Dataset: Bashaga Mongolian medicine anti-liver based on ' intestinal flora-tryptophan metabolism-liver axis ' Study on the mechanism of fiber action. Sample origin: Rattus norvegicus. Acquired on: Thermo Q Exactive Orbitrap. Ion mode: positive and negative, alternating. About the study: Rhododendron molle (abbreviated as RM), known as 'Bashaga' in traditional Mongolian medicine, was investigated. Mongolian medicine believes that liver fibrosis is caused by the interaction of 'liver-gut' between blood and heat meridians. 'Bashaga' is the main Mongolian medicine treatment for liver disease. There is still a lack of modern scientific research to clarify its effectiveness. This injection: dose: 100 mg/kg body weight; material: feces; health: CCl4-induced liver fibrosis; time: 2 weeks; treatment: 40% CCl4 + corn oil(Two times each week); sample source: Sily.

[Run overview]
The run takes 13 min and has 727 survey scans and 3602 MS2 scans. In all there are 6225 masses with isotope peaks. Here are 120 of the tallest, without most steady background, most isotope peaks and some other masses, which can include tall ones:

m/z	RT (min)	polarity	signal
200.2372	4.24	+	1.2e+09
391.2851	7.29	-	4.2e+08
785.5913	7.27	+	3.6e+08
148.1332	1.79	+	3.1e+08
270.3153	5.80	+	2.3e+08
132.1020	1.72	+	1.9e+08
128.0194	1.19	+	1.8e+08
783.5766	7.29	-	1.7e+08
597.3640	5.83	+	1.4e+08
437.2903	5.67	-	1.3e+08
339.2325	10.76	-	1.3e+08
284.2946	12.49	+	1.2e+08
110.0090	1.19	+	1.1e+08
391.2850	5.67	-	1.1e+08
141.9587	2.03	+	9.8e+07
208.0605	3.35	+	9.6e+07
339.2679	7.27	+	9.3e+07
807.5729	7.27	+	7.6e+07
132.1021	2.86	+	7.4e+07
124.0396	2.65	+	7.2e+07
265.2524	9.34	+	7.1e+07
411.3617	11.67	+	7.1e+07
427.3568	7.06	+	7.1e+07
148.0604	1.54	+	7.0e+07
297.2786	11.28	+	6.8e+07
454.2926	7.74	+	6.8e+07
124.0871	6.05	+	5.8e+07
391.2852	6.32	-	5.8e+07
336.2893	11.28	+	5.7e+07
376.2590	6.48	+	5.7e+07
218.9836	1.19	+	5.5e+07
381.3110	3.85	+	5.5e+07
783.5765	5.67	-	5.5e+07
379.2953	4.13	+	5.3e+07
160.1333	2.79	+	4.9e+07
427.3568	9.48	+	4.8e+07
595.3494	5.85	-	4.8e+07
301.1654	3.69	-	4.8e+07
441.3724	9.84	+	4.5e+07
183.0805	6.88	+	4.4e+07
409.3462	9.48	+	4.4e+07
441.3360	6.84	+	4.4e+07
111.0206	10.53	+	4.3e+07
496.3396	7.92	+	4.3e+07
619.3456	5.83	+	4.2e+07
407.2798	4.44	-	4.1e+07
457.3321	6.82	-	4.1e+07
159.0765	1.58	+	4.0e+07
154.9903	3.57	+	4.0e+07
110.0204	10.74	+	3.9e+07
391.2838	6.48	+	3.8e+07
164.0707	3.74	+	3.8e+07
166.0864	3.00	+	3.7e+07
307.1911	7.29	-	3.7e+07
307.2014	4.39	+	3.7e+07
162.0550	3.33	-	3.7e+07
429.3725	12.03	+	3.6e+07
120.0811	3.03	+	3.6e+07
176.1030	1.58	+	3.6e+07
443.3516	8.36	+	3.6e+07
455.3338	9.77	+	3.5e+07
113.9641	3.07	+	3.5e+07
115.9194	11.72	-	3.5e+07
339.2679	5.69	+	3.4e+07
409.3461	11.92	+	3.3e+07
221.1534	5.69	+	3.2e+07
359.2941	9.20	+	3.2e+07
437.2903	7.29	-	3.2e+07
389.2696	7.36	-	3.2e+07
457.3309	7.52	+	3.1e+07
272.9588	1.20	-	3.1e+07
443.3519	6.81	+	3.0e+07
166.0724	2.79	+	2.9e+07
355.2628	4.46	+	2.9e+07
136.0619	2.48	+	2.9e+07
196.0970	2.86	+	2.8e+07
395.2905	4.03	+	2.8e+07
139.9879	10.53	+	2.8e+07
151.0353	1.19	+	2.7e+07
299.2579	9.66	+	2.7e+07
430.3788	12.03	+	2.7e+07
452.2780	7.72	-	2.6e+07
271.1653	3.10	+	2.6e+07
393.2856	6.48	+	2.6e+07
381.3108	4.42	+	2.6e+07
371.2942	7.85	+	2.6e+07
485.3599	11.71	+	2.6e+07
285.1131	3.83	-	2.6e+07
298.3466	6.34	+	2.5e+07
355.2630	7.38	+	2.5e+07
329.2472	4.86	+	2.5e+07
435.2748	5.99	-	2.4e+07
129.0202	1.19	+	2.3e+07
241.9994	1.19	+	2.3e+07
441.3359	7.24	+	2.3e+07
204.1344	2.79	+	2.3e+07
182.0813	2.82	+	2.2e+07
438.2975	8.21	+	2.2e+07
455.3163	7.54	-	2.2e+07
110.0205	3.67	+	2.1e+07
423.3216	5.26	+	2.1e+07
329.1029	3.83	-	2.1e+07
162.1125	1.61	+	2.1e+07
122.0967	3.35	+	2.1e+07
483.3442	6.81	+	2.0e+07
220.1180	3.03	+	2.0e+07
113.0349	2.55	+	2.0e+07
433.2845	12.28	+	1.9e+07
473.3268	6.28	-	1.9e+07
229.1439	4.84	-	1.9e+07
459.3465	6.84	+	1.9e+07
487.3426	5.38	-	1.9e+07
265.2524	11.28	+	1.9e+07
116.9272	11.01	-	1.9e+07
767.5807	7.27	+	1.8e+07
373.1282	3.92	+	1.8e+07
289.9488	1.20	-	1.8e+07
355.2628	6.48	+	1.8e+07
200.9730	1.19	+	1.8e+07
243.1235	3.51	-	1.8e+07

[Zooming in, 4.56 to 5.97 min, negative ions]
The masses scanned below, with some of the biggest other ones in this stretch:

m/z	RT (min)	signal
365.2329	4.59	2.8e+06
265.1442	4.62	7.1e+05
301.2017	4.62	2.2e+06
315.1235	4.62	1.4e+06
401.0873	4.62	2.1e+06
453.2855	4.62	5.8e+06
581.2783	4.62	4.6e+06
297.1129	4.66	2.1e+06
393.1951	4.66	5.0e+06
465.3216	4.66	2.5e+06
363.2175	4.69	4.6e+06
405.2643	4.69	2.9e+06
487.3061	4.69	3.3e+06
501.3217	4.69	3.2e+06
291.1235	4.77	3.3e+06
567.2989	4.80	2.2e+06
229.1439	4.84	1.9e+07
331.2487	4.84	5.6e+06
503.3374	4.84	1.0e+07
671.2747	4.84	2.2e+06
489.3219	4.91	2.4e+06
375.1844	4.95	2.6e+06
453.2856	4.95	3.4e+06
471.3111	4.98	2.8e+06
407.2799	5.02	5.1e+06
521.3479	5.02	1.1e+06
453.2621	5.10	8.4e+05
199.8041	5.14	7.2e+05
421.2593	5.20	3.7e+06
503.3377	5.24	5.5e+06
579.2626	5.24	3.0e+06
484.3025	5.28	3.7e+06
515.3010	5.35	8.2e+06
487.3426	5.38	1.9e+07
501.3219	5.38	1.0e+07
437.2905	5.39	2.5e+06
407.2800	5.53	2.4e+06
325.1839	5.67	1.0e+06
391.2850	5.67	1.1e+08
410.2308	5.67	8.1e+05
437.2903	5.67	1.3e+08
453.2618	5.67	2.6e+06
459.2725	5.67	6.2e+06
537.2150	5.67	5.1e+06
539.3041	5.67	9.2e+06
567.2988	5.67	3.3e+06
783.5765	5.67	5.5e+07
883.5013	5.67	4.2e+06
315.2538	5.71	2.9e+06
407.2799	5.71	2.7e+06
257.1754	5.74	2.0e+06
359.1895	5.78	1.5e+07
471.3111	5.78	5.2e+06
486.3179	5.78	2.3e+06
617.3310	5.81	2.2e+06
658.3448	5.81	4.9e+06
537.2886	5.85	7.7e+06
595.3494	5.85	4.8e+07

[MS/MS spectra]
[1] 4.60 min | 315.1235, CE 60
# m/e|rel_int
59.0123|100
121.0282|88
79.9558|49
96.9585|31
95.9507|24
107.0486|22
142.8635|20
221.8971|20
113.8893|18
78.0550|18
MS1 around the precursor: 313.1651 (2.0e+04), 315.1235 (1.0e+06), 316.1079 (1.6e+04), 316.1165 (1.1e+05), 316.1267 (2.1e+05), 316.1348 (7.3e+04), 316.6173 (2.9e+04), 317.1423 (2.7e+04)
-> The ion is C18H19O5-. This ion alone may not settle the call. Much of the strong signal is not assigned to this ion.

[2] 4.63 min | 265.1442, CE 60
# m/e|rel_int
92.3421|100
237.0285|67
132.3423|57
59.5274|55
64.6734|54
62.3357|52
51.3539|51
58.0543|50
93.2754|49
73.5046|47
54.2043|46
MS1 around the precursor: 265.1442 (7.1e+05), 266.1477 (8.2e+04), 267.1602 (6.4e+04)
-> Ion formula probably C15H21O4-. This scan alone may not settle the call. Much of the strong signal is not assigned to this ion.

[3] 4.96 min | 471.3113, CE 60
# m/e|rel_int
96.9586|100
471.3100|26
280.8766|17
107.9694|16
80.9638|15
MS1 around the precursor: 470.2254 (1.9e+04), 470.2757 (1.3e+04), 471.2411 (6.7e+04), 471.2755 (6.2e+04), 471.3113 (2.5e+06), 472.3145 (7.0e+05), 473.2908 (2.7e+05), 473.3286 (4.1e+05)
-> Ion formula probably C29H43O5-. Much of the strong signal is not assigned to this ion.

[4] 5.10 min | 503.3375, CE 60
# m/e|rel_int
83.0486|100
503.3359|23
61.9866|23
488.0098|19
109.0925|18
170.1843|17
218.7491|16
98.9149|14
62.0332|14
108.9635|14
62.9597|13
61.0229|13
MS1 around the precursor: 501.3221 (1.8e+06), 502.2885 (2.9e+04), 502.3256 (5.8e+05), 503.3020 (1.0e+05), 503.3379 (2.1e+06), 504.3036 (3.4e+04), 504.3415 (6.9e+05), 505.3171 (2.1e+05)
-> Ion formula probably C30H47O6-. Much of the strong signal is not assigned to this ion.

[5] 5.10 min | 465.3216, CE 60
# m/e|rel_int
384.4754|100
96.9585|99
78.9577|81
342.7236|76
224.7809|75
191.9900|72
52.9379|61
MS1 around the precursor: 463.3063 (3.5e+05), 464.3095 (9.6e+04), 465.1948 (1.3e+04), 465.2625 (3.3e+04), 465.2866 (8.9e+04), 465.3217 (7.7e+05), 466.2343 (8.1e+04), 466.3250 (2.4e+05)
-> Ion formula probably C27H45O6-. This scan alone may not settle the call. Much of the strong signal is not assigned to this ion.

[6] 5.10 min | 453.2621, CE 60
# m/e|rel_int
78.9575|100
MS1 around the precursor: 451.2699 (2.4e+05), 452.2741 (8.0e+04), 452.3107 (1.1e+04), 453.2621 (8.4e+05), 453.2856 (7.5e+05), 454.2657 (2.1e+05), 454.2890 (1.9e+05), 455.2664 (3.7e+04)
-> Ion formula probably C21H42O8P-. This scan alone may not settle the call. Much of the strong signal is not assigned to this ion.

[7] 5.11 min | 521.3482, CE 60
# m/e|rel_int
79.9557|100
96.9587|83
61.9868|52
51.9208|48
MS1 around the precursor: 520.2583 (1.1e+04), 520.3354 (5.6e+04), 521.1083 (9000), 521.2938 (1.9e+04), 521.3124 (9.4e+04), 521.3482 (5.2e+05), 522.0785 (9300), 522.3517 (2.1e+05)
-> Ion formula probably C30H49O7-. This ion alone may not settle the call. Much of the strong signal is not assigned to this ion.

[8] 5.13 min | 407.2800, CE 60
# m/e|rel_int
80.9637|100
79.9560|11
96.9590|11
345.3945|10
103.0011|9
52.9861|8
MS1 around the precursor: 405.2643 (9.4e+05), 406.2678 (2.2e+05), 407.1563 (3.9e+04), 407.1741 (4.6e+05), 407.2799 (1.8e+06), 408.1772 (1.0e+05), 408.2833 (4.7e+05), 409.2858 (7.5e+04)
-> Ion formula probably C24H39O5-. This scan alone may not settle the call. Much of the strong signal is not assigned to this ion.

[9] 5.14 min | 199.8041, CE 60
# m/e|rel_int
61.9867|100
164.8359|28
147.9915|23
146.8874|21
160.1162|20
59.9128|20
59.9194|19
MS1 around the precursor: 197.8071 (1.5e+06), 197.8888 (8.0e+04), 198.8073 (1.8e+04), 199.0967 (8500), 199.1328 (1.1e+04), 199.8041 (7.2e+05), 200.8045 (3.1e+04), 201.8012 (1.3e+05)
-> Likely inorganic or metal-containing ion.

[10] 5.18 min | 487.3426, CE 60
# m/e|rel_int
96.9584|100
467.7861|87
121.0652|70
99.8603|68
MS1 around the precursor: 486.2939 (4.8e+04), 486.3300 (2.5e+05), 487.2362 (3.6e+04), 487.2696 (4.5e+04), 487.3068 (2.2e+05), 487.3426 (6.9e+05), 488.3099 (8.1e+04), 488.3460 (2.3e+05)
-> Ion formula probably C30H47O5-. Much of the strong signal is not assigned to this ion.

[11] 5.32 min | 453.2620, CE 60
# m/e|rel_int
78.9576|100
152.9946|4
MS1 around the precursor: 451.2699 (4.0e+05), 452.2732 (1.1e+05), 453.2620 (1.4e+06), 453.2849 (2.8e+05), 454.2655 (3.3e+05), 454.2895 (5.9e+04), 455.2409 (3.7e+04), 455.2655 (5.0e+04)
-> Ion formula probably C21H42O8P-. This scan alone may not settle the call. Much of the strong signal is not assigned to this ion.

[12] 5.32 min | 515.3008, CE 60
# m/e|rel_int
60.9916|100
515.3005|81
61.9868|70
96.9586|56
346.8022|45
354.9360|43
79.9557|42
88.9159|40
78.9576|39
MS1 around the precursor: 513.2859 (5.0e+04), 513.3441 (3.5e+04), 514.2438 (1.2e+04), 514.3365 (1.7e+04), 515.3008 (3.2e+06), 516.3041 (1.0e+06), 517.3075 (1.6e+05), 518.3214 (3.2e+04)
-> Ion formula probably C30H43O7-. This scan alone may not settle the call. Much of the strong signal is not assigned to this ion.

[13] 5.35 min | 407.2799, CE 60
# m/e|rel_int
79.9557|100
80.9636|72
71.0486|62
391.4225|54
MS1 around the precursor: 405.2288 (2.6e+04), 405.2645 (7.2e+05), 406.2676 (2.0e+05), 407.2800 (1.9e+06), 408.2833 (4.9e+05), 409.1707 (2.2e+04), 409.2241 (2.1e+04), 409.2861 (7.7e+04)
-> Ion formula probably C24H39O5-. Much of the strong signal is not assigned to this ion.

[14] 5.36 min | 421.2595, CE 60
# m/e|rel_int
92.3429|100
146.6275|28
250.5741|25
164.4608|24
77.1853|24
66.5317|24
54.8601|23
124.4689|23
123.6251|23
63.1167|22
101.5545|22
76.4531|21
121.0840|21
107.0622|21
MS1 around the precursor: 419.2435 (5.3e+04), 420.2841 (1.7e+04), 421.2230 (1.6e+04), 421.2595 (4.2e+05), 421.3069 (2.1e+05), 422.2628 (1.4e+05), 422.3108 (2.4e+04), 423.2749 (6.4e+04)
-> Ion formula probably C24H37O6-. This scan alone may not settle the call. Much of the strong signal is not assigned to this ion.

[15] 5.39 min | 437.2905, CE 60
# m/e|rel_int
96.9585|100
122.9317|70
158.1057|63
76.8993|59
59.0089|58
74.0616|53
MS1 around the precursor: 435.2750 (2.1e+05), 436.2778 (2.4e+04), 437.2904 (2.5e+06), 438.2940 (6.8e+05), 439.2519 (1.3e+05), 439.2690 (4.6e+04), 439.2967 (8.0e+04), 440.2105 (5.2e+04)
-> Ion formula probably C25H41O6-. Much of the strong signal is not assigned to this ion.

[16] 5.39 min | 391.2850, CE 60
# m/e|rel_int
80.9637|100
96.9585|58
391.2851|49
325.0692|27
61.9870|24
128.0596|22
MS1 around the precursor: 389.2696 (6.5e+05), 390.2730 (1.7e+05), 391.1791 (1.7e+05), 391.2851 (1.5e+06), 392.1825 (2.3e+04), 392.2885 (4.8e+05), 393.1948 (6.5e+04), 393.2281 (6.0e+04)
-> Ion formula probably C24H39O4-. Much of the strong signal is not assigned to this ion.

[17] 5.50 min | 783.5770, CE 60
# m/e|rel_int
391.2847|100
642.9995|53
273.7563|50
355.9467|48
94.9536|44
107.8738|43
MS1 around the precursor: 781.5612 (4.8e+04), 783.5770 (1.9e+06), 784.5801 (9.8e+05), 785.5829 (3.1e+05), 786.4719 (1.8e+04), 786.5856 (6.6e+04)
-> Ion formula probably C48H79O8-. This scan alone may not settle the call. Much of the strong signal is not assigned to this ion.

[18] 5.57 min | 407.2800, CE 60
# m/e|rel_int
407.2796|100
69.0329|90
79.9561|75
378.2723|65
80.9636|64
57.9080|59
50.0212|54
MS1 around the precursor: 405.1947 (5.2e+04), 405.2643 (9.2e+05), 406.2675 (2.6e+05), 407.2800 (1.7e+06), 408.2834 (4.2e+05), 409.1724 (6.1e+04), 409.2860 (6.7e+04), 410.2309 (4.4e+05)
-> Ion formula probably C24H39O5-. Much of the strong signal is not assigned to this ion.

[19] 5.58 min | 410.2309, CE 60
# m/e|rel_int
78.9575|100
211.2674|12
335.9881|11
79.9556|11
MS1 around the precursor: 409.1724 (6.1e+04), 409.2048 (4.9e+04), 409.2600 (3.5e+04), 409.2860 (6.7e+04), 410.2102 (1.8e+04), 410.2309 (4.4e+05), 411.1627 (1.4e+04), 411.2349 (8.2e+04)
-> Ion formula probably C18H37NO7P-. Much of the strong signal is not assigned to this ion.

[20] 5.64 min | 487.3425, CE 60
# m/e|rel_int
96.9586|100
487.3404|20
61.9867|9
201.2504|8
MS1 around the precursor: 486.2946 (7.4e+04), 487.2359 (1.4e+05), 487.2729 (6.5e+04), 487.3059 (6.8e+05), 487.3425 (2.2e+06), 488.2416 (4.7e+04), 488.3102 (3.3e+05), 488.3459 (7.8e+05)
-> Ion formula probably C30H47O5-. Much of the strong signal is not assigned to this ion.

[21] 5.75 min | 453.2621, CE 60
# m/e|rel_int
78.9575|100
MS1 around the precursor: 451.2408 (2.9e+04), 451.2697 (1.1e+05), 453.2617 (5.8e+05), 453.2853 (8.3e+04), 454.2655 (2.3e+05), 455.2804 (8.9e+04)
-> Ion formula probably C21H42O8P-. Much of the strong signal is not assigned to this ion.

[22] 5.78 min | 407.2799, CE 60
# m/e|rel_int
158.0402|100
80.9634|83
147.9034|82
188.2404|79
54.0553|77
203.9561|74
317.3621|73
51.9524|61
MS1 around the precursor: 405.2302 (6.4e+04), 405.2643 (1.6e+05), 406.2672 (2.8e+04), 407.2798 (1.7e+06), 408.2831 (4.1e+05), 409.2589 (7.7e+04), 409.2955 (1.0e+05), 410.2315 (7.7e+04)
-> Ion formula probably C24H39O5-. Much of the strong signal is not assigned to this ion.

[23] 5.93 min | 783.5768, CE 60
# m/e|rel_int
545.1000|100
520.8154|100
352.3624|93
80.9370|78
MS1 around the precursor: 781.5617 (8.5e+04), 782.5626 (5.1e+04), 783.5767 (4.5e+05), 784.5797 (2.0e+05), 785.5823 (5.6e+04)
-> The ion is C48H79O8-. This scan alone may not settle the call. Much of the strong signal is not assigned to this ion.

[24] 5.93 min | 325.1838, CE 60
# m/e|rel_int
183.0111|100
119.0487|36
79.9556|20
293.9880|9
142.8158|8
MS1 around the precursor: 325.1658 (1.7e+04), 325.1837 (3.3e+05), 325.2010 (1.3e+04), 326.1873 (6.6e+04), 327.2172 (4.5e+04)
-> Ion formula probably C18H29O3S-.

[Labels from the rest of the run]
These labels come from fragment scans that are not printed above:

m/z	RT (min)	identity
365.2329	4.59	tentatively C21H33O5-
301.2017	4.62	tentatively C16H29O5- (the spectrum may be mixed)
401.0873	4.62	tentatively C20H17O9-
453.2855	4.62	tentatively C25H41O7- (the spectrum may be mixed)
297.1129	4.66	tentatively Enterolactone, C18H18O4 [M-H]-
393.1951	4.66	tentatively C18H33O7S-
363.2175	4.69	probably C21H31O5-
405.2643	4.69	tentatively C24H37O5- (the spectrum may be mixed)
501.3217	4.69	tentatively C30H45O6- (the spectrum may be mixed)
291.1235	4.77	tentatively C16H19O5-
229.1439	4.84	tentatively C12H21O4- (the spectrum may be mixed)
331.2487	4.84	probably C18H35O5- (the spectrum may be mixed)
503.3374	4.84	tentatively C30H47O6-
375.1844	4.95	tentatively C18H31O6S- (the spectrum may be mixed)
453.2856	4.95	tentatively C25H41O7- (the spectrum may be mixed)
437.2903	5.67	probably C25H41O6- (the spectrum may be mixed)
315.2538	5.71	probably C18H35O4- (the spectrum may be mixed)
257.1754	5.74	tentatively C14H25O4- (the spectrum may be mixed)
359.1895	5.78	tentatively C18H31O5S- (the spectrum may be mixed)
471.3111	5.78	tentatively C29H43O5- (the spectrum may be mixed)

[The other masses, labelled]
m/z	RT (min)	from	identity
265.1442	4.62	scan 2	tentatively C15H21O4- (the spectrum may be mixed)
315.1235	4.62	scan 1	probably C18H19O5- (the spectrum may be mixed)
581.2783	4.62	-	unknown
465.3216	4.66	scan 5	tentatively C27H45O6- (the spectrum may be mixed)
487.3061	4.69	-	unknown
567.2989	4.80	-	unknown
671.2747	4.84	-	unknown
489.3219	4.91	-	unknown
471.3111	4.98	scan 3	tentatively C29H43O5- (the spectrum may be mixed)
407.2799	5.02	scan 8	tentatively C24H39O5- (the spectrum may be mixed)
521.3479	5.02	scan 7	tentatively C30H49O7- (the spectrum may be mixed)
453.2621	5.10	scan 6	tentatively C21H42O8P- (the spectrum may be mixed)
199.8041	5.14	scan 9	probably an inorganic or metal-containing ion
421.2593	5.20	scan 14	tentatively C24H37O6- (the spectrum may be mixed)
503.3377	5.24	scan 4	tentatively C30H47O6- (the spectrum may be mixed)
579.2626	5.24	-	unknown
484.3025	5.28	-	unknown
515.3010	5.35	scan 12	tentatively C30H43O7- (the spectrum may be mixed)
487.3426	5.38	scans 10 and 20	tentatively C30H47O5- (the spectrum may be mixed)
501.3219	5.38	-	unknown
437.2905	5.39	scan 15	tentatively C25H41O6- (the spectrum may be mixed)
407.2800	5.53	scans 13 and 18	tentatively C24H39O5- (the spectrum may be mixed)
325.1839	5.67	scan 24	tentatively C18H29O3S-
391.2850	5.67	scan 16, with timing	probably [M-H]- of the molecule that gives 437.2903 (C24H40O4)
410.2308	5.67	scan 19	tentatively C18H37NO7P- (the spectrum may be mixed)
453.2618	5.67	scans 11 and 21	tentatively C21H42O8P- (the spectrum may be mixed)
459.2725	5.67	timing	probably [M-H+HCOONa]- of the molecule that gives 437.2903 (C24H40O4)
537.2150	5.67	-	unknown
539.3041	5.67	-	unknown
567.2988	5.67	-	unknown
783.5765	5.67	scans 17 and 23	tentatively C48H79O8- (the spectrum may be mixed)
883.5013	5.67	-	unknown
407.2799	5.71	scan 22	tentatively C24H39O5- (the spectrum may be mixed)
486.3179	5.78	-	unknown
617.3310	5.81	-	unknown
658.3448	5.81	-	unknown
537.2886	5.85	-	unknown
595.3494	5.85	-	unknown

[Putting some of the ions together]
- At 5.67 min, 3 masses probably come from one molecule, C24H40O4: 437.2903 [M+HCOO]-, 391.2850 [M-H]- and 459.2725 [M-H+HCOONa]-.